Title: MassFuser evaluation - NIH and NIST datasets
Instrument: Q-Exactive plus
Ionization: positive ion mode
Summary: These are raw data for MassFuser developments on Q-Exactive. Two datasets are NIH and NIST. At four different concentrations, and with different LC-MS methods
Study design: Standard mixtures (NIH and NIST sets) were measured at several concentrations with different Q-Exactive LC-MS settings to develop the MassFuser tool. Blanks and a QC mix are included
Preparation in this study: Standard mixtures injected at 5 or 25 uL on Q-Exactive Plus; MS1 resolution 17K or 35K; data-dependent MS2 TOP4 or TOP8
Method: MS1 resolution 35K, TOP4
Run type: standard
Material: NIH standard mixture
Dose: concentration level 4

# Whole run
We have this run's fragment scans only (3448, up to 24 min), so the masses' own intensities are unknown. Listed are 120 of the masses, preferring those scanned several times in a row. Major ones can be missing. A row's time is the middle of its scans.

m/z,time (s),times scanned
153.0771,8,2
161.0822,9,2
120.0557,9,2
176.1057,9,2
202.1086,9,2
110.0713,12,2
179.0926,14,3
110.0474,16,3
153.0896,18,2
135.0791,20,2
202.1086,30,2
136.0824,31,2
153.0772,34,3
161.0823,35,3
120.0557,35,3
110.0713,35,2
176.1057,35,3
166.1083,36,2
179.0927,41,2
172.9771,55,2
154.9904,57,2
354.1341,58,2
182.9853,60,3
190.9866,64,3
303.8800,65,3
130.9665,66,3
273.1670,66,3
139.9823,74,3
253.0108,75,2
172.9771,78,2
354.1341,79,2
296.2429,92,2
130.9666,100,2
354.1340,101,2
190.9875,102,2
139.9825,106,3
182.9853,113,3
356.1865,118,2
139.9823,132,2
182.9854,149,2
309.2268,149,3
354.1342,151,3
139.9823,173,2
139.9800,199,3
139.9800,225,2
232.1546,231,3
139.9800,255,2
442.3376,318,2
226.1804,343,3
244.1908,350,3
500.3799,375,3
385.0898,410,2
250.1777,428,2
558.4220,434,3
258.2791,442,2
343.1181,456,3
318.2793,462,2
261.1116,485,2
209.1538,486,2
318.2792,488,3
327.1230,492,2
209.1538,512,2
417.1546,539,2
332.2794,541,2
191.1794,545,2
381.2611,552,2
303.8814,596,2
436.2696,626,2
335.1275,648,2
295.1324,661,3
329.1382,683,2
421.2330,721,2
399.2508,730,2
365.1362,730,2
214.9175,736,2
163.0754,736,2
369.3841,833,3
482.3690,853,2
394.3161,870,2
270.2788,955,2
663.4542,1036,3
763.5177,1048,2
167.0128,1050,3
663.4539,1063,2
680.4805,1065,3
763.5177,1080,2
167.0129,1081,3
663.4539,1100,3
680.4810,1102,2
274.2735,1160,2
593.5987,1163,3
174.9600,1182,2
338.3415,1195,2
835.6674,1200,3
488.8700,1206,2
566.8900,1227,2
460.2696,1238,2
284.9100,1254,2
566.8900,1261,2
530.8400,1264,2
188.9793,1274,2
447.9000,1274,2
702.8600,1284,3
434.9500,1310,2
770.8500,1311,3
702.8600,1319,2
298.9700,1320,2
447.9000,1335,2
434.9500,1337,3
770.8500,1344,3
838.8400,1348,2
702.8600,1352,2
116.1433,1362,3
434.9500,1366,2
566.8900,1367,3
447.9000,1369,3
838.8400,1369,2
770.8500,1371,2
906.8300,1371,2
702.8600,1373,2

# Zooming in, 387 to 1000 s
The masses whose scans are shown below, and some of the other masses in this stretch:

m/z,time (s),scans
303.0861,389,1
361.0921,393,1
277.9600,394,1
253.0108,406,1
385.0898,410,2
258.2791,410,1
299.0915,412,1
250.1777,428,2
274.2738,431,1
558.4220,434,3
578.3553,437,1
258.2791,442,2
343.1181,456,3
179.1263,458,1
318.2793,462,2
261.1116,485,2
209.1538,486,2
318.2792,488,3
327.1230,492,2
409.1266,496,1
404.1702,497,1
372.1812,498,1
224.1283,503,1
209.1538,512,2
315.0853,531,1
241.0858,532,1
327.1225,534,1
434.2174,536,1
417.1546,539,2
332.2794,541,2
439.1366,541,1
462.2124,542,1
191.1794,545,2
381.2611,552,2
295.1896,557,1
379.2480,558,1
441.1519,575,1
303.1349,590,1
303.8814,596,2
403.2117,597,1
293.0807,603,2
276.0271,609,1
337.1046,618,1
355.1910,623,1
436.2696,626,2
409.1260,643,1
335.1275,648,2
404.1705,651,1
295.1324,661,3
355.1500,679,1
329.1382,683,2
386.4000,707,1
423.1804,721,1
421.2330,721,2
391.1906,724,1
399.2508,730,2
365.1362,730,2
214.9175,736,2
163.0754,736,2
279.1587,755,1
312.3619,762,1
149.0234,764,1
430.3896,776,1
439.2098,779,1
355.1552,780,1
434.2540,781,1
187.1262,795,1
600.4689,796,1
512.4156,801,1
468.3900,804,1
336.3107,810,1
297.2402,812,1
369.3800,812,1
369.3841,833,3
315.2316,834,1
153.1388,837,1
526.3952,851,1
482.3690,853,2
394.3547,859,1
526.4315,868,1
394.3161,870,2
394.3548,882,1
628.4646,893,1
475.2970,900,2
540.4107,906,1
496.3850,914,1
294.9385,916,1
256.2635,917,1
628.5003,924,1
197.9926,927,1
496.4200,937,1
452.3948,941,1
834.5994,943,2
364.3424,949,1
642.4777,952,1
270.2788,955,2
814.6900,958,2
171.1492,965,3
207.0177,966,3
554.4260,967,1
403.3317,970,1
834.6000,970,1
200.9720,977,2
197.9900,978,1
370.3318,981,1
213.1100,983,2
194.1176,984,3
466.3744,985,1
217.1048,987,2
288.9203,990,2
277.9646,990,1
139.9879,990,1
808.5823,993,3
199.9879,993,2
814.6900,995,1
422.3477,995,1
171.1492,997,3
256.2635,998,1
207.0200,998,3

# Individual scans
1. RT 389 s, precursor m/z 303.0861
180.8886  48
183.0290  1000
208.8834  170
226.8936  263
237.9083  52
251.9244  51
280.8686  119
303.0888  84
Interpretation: C16H15O6+; most likely C16H14O6 as [M+H]+. No structure assigned.
Assigned peaks:
- m/z 183.0290 C8H7O5+
- m/z 303.0888 precursor

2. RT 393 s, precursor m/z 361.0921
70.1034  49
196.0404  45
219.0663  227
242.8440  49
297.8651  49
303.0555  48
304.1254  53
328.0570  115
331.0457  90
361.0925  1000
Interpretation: C18H17O8+; most likely C18H16O8 as [M+H]+. No structure assigned.
Assigned peaks:
- m/z 219.0663 C12H11O4+
- m/z 328.0570 C17H12O7+•
- m/z 331.0457 C16H11O8+ (C2H6 lost)
- m/z 361.0925 precursor
Candidates for C18H16O8 [M+H]+, with the chance of each:
- Sideritoflavone, COc1c(OC)c(O)c2c(=O)cc(-c3ccc(O)c(O)c3)oc2c1OC 0.31
- Thymonin, COc1cc(-c2cc(=O)c3c(O)c(O)c(OC)c(OC)c3o2)ccc1O 0.09
- Sudachitin, COc1cc(-c2cc(=O)c3c(O)c(OC)c(O)c(OC)c3o2)ccc1O 0.05
- something else 0.55

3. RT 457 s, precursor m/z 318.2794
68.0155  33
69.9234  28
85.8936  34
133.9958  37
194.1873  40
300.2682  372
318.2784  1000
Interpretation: The ion is C21H36NO+.
Assigned peaks:
- m/z 300.2682 C21H34N+ (H2O lost)
- m/z 318.2784 precursor

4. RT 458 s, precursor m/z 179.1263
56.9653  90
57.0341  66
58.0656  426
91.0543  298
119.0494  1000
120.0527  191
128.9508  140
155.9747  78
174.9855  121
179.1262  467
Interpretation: The ion is C11H16NO+. The selected precursor is its M+1 isotope peak.

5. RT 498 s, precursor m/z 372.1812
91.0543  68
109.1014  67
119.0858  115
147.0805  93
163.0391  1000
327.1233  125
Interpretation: The ion is C21H26NO5+. Likely class: Coumarins and derivatives.
Assigned peaks:
- m/z 91.0543 C7H7+
- m/z 109.1014 C8H13+
- m/z 119.0858 C9H11+
- m/z 147.0805 C10H11O+
- m/z 163.0391 C9H7O3+
- m/z 327.1233 C19H19O5+ (C2H7N lost)

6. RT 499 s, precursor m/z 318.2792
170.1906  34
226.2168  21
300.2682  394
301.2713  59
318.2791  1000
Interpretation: The ion is C21H36NO+. Likely class: Organonitrogen compounds.
Assigned peaks:
- m/z 170.1906 C11H24N+
- m/z 226.2168 C14H28NO+ (C7H8 lost)
- m/z 300.2682 C21H34N+ (H2O lost)
- m/z 318.2791 precursor

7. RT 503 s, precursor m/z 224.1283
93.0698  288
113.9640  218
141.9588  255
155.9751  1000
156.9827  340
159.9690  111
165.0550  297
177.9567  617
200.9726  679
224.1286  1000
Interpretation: Ion formula probably C12H18NO3+. The call may need more than this one scan. Much of the strong signal is not assigned to this ion.

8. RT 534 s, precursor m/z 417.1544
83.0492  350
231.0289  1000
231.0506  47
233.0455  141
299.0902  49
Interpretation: Neutral formula C22H24O8 ([M+H]+); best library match [3-hydroxy-1-(4-methoxy-7-oxofuro[3,2-g]chromen-9-yl)oxy-3-methylbutan-2-yl] (E)-2-methylbut-2-enoate, SMILES CC=C(C)C(=O)OC(COc1c2occc2c(OC)c2ccc(=O)oc12)C(C)(C)O. Compound class: Coumarins and derivatives.
Assigned peaks:
- m/z 83.0492 C5H7O+ (*C(=O)C(C)=CC)
- m/z 231.0289 C12H7O5+ (*Oc1c2occc2c(OC)c2ccc(=O)oc12)
- m/z 233.0455 C12H9O5+ (*Oc1c2occc2c(OC)c2ccc(=O)oc12)

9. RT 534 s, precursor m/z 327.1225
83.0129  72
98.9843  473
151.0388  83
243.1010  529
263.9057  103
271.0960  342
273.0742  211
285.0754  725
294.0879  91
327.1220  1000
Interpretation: [M+H]+ of C19H18O5, probably Unguinol, CC=C(C)c1cc(O)c(C)c2c1Oc1cc(O)cc(C)c1C(=O)O2.
Assigned peaks:
- m/z 83.0129 C4H3O2+
- m/z 151.0388 C8H7O3+
- m/z 243.1010 C15H15O3+ (C4H4O2 lost)
- m/z 271.0960 C16H15O4+ (C3H4O lost)
- m/z 285.0754 C16H13O5+ (C3H6 lost)
- m/z 327.1220 precursor
Candidates, with the chance of each:
- Unguinol, CC=C(C)c1cc(O)c(C)c2c1Oc1cc(O)cc(C)c1C(=O)O2 as [M+H]+ 0.73
- Unguinolic acid, CC=C(C)c1cc(O)c(C)c(O)c1Oc1cc(O)cc(C)c1C(=O)O as [M+H-H2O]+ 0.03
- something else 0.24

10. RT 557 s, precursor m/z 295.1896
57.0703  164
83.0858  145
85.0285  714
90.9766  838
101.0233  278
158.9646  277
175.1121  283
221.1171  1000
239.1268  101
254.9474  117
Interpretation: The ion is C17H27O4+.
Assigned peaks:
- m/z 57.0703 C4H9+
- m/z 83.0858 C6H11+
- m/z 85.0285 C4H5O2+
- m/z 101.0233 C4H5O3+
- m/z 175.1121 C12H15O+
- m/z 221.1171 C13H17O3+ (C4H10O lost)

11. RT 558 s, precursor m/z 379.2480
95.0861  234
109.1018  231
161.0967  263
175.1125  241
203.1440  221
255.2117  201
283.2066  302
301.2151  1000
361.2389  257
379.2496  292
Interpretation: Tentatively CC(=O)OCC1=CC(=O)CC2C1(C)CCC(C)C2(C)CCC(C)CC(=O)O (C22H34O5, [M+H]+). Likely class: Prenol lipids.
Assigned peaks:
- m/z 95.0861 C7H11+
- m/z 109.1018 C8H13+
- m/z 161.0967 C11H13O+
- m/z 175.1125 C12H15O+
- m/z 203.1440 C14H19O+
- m/z 255.2117 C19H27+
- m/z 283.2066 C20H27O+
- m/z 379.2496 precursor
Candidates for C22H34O5 [M+H]+, with the chance of each:
- CC(=O)OCC1=CC(=O)CC2C1(C)CCC(C)C2(C)CCC(C)CC(=O)O 0.61
- CC(=O)OC1CC(C)(C)C2CC(=O)C(C)=C(CCC(C)CC(=O)O)C2(C)C1 0.06
- CC(=O)OC1CC(C)(C)C2C(=O)C=C(C)C(CCC(C)CC(=O)O)C2(C)C1 0.06
- C=C1C(=O)CCC2C1(C)CC(OC(C)=O)C(C)C2(C)CCC(C)CC(=O)O 0.06
- something else 0.21

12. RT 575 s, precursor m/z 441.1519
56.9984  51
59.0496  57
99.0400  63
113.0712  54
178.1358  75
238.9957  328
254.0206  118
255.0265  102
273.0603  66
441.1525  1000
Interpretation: The ion is C22H26NaO8+.
Assigned peaks:
- m/z 59.0496 C3H7O+
- m/z 178.1358 C12H18O+•
- m/z 255.0265 C12H8NaO5+
- m/z 273.0603 C11H13O8+
- m/z 441.1525 precursor
Candidates for C22H26O8 [M+Na]+, with the chance of each:
- Byakangelicinn 2'-(3-methylbutanoate), COc1c2ccoc2c(OCC(OC(=O)CC(C)C)C(C)(C)O)c2oc(=O)ccc12 0.22
- something else 0.78

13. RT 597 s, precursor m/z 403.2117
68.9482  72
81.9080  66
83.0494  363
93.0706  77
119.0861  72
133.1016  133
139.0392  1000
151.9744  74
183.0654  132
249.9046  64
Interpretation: The ion is C23H31O6+.
Assigned peaks:
- m/z 83.0494 C5H7O+
- m/z 93.0706 C7H9+
- m/z 119.0861 C9H11+
- m/z 133.1016 C10H13+
- m/z 139.0392 C7H7O3+
- m/z 183.0654 C9H11O4+
Candidates, with the chance of each:
- COc1cc(=O)oc(C2(C)OC2C(C)=CC(C)=CC2(C)OC(C)C3(C)OC23)c1C as [M+H]+ 0.21
- COc1cc(=O)oc(C(C)=CC(C)(O)C(O)C(C)=CC2(C)OC(C)C3(C)OC23)c1C as [M+H-H2O]+ 0.08
- Citreoviridin, COc1cc(=O)oc(C=CC=CC=CC(C)=CC2(C)OC(C)C(C)(O)C2O)c1C as [M+H]+ 0.08
- Citreoviridin 1b, COc1cc(C=CC=CC=CC(C)=CC2(C)OC(C)C(C)(O)C2O)oc(=O)c1C as [M+H]+ 0.04
- something else 0.59

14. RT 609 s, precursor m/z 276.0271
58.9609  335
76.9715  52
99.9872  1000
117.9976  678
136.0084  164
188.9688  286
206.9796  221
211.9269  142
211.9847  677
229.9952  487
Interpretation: Likely inorganic or metal-containing ion.

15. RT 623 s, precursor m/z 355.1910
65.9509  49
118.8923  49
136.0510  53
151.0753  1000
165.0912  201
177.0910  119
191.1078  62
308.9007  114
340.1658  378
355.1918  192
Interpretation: The ion is C22H27O4+.
Assigned peaks:
- m/z 151.0753 C9H11O2+
- m/z 165.0912 C10H13O2+
- m/z 177.0910 C11H13O2+
- m/z 191.1078 C12H15O2+
- m/z 355.1918 precursor

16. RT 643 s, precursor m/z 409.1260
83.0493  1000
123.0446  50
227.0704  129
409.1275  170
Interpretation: C21H22NaO7+; most likely C21H22O7 as [M+Na]+. No structure assigned. Likely class: Coumarins and derivatives.
Assigned peaks:
- m/z 83.0493 C5H7O+
- m/z 123.0446 C7H7O2+
- m/z 227.0704 C14H11O3+
- m/z 409.1275 precursor
Candidates for C21H22O7 [M+Na]+, with the chance of each:
- CC=C(C)C(=O)OC1C(OC(C)=O)c2c(ccc3ccc(=O)oc23)OC1(C)C 0.27
- Samidin, CC(=O)OC1c2c(ccc3ccc(=O)oc23)OC(C)(C)C1OC(=O)C=C(C)C 0.22
- CC=C(C)C(=O)OC1C(=O)Oc2c(ccc3c2C=CC(C)(C)O3)C1OC(C)=O 0.05
- Isosamidin, CC(=O)OC1C(OC(=O)C=C(C)C)c2c(ccc3ccc(=O)oc23)OC1(C)C 0.04
- something else 0.42

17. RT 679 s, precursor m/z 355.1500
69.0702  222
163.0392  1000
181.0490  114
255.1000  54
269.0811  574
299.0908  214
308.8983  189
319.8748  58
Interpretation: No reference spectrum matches. Formula candidates: C16H23N2O7+ 0.34.

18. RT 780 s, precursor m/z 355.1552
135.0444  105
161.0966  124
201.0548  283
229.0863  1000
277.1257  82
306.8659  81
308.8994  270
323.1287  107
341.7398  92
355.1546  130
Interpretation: Ion formula probably C21H23O5+. A better scan would help confirm this.
Assigned peaks:
- m/z 135.0444 C8H7O2+
- m/z 161.0966 C11H13O+
- m/z 201.0548 C12H9O3+
- m/z 229.0863 C14H13O3+
- m/z 323.1287 C20H19O4+ (CH4O lost)
- m/z 355.1546 precursor

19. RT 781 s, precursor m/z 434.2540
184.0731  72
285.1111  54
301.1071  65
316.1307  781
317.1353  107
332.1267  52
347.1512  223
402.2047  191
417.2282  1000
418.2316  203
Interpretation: Ion formula probably C24H36NO6+. This ion alone may not settle the call.
Assigned peaks:
- m/z 316.1307 C18H20O5+•
- m/z 402.2047 C23H30O6+•
- m/z 417.2282 C24H33O6+ (NH3 lost)

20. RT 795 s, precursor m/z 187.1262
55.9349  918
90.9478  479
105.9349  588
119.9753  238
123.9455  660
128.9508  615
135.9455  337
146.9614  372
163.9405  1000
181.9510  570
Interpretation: Likely inorganic or metal-containing ion.

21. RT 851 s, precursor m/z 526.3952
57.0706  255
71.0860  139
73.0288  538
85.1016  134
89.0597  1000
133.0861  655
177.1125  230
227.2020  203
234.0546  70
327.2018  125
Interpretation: C26H56NO9+; most likely C26H52O9 as [M+NH4]+. No structure assigned. Likely class: Carboxylic acids and derivatives.
Assigned peaks:
- m/z 57.0706 C4H9+
- m/z 71.0860 C5H11+
- m/z 73.0288 C3H5O2+
- m/z 85.1016 C6H13+
- m/z 89.0597 C4H9O2+
- m/z 133.0861 C6H13O3+
- m/z 177.1125 C8H17O4+
- m/z 327.2018 C14H31O8+
Candidates for C26H52O9 [M+NH4]+, with the chance of each:
- CCCCCCCCCCCOCCOCCOCCOCCOCCOCCOCCOC=O (in silico) 0.09
- CCCCCCCCCCCC(=O)OCCOCCOCCOCCOCCOCCOCCO 0.06
- something else 0.85

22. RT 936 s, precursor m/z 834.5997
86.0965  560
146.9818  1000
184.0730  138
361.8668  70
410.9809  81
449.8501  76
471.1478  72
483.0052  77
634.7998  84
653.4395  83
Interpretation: Ion formula probably C46H86NNaO8P+. Likely class: Glycerophospholipids.
Assigned peaks:
- m/z 86.0965 C5H12N+
- m/z 146.9818 C2H5NaO4P+

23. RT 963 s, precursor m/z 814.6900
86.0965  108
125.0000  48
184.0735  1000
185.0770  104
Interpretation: [M+H]+ of SM 42:2;O2, C47H93N2O6P. The selected precursor is its M+1 isotope peak.

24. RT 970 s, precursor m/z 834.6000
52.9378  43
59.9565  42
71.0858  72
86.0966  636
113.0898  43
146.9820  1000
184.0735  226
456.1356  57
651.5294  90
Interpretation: Ion formula probably C46H86NNaO8P+. Likely class: Glycerophospholipids.
Assigned peaks:
- m/z 71.0858 C5H11+
- m/z 86.0966 C5H12N+
- m/z 146.9820 C2H5NaO4P+

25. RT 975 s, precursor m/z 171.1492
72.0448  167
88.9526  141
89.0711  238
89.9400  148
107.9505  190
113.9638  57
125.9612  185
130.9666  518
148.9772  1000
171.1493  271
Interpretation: Ion formula probably C9H19N2O+. Much of the strong signal is not assigned to this ion.

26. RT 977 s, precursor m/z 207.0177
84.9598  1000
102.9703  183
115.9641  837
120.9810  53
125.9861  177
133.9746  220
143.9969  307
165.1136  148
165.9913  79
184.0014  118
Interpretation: Likely inorganic or metal-containing ion.

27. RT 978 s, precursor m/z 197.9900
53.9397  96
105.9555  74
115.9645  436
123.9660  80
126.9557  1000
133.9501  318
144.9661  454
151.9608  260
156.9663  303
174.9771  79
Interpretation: Likely inorganic or metal-containing ion.

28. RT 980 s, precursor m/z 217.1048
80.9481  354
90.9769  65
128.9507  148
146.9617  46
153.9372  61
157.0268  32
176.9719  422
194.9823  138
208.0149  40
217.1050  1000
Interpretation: Likely inorganic or metal-containing ion.

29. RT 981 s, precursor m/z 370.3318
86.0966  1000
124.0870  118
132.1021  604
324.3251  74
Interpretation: C22H44NO3+; most likely C22H43NO3 as [M+H]+. No structure assigned. Likely class: Carboxylic acids and derivatives.
Assigned peaks:
- m/z 86.0966 C5H12N+
- m/z 132.1021 C6H14NO2+

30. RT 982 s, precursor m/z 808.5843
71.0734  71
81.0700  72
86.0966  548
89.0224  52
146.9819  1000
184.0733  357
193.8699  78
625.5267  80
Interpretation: C44H84NNaO8P+; most likely C44H84NO8P as [M+Na]+. No structure assigned. Likely class: Glycerophospholipids.
Assigned peaks:
- m/z 81.0700 C6H9+
- m/z 86.0966 C5H12N+
- m/z 89.0224 C3H5O3+
- m/z 146.9819 C2H5NaO4P+

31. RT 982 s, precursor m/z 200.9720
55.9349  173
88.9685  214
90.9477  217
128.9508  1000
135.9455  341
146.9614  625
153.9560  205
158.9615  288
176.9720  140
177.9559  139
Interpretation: Likely inorganic or metal-containing ion.

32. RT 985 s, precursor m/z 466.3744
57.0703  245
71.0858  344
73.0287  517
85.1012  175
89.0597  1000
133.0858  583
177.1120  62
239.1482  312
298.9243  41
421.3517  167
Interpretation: C24H52NO7+; most likely C24H48O7 as [M+NH4]+. No structure assigned. Likely class: Carboxylic acids and derivatives.
Assigned peaks:
- m/z 57.0703 C4H9+
- m/z 71.0858 C5H11+
- m/z 73.0287 C3H5O2+
- m/z 85.1012 C6H13+
- m/z 239.1482 C10H23O6+
- m/z 421.3517 C23H49O6+ (CH3NO lost)
Candidates for C24H48O7 [M+NH4]+, with the chance of each:
- CCCCCCCCCCCCCC(=O)OCCOCCOCCOCCOCCO 0.07
- CCCCCCCCCCCCCOCCOCCOCCOCCOCCOC=O (in silico) 0.07
- CCCCCCCCCCCCOCCOCCOCCOCCOCCOC(C)=O 0.04
- something else 0.82

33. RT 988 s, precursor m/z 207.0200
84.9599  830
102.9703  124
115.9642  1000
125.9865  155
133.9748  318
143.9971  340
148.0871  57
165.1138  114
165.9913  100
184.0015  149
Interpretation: Likely inorganic or metal-containing ion.

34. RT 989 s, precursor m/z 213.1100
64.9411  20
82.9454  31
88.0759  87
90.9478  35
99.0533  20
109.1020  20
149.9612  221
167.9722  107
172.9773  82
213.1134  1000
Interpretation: Likely inorganic or metal-containing ion.

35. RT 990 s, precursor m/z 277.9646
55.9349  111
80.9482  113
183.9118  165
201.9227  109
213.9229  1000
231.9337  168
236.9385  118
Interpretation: Likely inorganic or metal-containing ion.

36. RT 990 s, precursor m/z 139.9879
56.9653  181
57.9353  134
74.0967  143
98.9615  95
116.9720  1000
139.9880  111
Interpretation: Likely inorganic or metal-containing ion. A better scan would help confirm this.

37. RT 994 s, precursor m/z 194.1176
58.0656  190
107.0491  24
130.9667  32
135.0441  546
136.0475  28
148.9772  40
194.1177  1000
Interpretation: Tentatively (4-carboxyphenyl)methyl-trimethylazanium, C[N+](C)(C)Cc1ccc(C(=O)O)cc1 (C11H16NO2, [M]+).
Assigned peaks:
- m/z 58.0656 C3H8N+
- m/z 107.0491 C7H7O+ (C4H9NO lost)
- m/z 135.0441 C8H7O2+ (C3H9N lost)
- m/z 194.1177 precursor
Candidates for C11H16NO2 [M]+, with the chance of each:
- (4-carboxyphenyl)methyl-trimethylazanium, C[N+](C)(C)Cc1ccc(C(=O)O)cc1 0.57
- (3-carboxyphenyl)methyl-trimethylazanium, C[N+](C)(C)Cc1cccc(C(=O)O)c1 0.06
- something else 0.37

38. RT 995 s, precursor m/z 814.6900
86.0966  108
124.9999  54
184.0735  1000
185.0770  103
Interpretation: [M+H]+ of SM 42:2;O2, C47H93N2O6P. The selected precursor is its M+1 isotope peak.

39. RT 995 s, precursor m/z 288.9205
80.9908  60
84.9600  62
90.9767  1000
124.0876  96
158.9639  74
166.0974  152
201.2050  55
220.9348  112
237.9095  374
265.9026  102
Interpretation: Likely inorganic or metal-containing ion.

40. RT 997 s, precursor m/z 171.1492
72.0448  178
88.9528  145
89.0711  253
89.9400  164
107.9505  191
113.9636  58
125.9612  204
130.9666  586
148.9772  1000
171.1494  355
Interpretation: Ion formula probably C9H19N2O+. Much of the strong signal is not assigned to this ion.

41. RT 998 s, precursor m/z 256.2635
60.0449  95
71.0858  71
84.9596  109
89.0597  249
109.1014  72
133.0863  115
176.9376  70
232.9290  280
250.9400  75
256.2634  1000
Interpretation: Ion formula probably C16H34NO+. This ion alone may not settle the call.

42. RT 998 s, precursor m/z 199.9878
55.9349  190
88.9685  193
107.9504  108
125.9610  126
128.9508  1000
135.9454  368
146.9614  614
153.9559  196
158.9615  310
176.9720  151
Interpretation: Likely inorganic or metal-containing ion.

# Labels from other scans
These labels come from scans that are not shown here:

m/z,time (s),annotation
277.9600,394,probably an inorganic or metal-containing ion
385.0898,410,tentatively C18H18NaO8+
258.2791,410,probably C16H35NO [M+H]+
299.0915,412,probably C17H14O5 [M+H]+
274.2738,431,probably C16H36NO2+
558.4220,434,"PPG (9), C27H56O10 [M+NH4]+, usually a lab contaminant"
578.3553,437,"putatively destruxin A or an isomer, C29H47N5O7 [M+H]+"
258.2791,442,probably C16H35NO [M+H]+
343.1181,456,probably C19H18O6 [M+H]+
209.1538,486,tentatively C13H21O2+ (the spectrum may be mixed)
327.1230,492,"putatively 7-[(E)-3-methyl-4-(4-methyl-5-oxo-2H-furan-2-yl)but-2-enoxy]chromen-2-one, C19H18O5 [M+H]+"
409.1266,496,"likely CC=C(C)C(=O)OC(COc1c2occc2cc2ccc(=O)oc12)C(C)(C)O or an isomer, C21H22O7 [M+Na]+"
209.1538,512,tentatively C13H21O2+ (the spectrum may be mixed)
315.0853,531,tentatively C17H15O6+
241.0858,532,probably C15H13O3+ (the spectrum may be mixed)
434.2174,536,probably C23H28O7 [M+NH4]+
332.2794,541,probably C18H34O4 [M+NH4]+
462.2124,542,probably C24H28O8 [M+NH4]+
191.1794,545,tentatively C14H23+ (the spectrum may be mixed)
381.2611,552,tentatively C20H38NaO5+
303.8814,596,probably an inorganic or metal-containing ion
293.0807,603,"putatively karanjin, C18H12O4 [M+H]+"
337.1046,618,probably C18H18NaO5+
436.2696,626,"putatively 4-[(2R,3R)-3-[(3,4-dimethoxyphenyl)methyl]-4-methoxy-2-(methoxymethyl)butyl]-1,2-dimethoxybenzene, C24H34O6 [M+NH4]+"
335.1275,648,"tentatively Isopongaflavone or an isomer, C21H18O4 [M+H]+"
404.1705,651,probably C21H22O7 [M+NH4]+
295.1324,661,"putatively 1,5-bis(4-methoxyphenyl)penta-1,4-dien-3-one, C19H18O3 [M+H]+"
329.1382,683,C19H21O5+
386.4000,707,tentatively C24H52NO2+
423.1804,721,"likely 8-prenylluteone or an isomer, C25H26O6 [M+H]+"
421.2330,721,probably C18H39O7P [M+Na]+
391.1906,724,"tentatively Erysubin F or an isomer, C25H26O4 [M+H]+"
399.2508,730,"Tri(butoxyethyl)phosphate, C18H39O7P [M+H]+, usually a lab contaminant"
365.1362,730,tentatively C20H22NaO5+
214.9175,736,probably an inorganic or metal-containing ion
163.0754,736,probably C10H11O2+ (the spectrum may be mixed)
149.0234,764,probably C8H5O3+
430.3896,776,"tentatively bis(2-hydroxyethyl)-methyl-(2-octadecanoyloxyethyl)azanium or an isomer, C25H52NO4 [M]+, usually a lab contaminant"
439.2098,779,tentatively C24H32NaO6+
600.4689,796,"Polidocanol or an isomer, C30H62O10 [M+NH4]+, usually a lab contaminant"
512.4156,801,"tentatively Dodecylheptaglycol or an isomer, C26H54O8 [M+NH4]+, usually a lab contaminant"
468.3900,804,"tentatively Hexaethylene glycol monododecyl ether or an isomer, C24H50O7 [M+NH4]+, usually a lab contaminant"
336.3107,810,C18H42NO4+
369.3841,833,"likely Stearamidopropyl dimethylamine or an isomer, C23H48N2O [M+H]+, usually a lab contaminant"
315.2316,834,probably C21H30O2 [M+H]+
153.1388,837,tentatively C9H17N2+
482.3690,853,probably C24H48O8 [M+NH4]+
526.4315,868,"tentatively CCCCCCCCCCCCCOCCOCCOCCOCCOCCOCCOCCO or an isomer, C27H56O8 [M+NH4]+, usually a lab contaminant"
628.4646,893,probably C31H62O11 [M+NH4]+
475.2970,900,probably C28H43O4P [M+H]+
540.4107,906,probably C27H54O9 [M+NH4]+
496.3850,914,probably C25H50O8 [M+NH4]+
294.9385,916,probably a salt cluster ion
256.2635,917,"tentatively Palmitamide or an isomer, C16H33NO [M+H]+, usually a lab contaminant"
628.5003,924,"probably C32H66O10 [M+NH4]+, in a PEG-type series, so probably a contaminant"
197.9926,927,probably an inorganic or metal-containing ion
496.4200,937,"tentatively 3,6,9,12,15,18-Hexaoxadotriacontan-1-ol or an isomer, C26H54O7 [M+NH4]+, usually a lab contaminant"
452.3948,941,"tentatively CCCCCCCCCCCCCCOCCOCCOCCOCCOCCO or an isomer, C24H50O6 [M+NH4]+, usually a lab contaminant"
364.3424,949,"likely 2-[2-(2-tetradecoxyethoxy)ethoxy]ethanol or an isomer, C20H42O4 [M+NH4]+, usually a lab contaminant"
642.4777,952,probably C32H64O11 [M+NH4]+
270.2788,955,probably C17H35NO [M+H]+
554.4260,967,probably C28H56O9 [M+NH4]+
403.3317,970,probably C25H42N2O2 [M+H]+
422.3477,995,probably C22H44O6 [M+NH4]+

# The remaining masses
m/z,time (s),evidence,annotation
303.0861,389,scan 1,probably C16H14O6 [M+H]+
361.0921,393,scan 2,probably C18H16O8 [M+H]+
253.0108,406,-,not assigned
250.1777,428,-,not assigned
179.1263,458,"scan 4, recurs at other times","perhaps an isotope peak of C11H16NO+ (perhaps background, or a peak's tail)"
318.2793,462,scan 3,C21H36NO+
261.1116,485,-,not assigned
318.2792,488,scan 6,C21H36NO+
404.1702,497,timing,probably [M+NH4]+ of the molecule that gives 409.1266 (C21H22O7)
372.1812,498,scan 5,C21H26NO5+
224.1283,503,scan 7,tentatively C12H18NO3+ (the spectrum may be mixed)
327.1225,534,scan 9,"likely Unguinol, C19H18O5 [M+H]+"
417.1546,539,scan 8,"putatively [3-hydroxy-1-(4-methoxy-7-oxofuro[3,2-g]chromen-9-yl)oxy-3-methylbutan-2-yl] (E)-2-methylbut-2-enoate, C22H24O8 [M+H]+"
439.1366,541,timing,probably [M+Na]+ of the molecule that gives 417.1546 (C22H24O8)
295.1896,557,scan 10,C17H27O4+
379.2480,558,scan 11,"tentatively CC(=O)OCC1=CC(=O)CC2C1(C)CCC(C)C2(C)CCC(C)CC(=O)O, C22H34O5 [M+H]+"
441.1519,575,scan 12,C22H26NaO8+
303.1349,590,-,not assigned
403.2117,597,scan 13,C23H31O6+
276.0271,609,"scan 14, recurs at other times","probably an inorganic or metal-containing ion (perhaps background, or a peak's tail)"
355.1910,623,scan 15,C22H27O4+
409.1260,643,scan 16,probably C21H22O7 [M+Na]+
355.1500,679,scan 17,not assigned
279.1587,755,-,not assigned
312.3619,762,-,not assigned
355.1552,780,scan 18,tentatively C21H23O5+
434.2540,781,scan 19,tentatively C24H36NO6+
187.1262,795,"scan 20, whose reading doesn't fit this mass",not assigned
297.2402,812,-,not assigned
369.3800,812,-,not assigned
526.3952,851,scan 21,probably C26H52O9 [M+NH4]+
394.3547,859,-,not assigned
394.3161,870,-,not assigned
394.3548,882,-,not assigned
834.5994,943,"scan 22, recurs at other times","tentatively C46H86NNaO8P+ (perhaps background, or a peak's tail)"
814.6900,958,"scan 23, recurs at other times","perhaps an isotope peak of C47H94N2O6P+ (perhaps background, or a peak's tail)"
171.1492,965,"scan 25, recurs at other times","tentatively C9H19N2O+ (the spectrum may be mixed) (perhaps background, or a peak's tail)"
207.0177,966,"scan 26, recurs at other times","probably an inorganic or metal-containing ion (perhaps background, or a peak's tail)"
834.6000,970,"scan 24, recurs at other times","tentatively C46H86NNaO8P+ (perhaps background, or a peak's tail)"
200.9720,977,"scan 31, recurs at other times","probably an inorganic or metal-containing ion (perhaps background, or a peak's tail)"
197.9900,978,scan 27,probably an inorganic or metal-containing ion
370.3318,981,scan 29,probably C22H43NO3 [M+H]+
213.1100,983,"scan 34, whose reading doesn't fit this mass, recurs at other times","not assigned (perhaps background, or a peak's tail)"
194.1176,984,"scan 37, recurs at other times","tentatively (4-carboxyphenyl)methyl-trimethylazanium, C11H16NO2 [M]+, usually a lab contaminant (perhaps background, or a peak's tail)"
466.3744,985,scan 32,probably C24H48O7 [M+NH4]+
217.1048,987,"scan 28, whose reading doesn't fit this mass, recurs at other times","not assigned (perhaps background, or a peak's tail)"
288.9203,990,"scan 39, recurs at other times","probably an inorganic or metal-containing ion (perhaps background, or a peak's tail)"
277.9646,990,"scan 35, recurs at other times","probably an inorganic or metal-containing ion (perhaps background, or a peak's tail)"
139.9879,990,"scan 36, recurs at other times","probably an inorganic or metal-containing ion (perhaps background, or a peak's tail)"
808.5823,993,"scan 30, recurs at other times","probably C44H84NO8P [M+Na]+ (perhaps background, or a peak's tail)"
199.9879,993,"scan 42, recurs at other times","probably an inorganic or metal-containing ion (perhaps background, or a peak's tail)"
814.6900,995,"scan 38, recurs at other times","perhaps an isotope peak of C47H94N2O6P+ (perhaps background, or a peak's tail)"
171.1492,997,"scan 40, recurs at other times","tentatively C9H19N2O+ (the spectrum may be mixed) (perhaps background, or a peak's tail)"
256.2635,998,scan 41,tentatively C16H34NO+
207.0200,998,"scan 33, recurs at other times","probably an inorganic or metal-containing ion (perhaps background, or a peak's tail)"

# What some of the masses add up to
- At 496 s, 2 masses probably come from one molecule, likely CC=C(C)C(=O)OC(COc1c2occc2cc2ccc(=O)oc12)C(C)(C)O or an isomer (C21H22O7): 409.1266 [M+Na]+ and 404.1702 [M+NH4]+.
- At 539 s, 2 masses probably come from one molecule, putatively [3-hydroxy-1-(4-methoxy-7-oxofuro[3,2-g]chromen-9-yl)oxy-3-methylbutan-2-yl] (E)-2-methylbut-2-enoate (C22H24O8): 417.1546 [M+H]+ and 439.1366 [M+Na]+.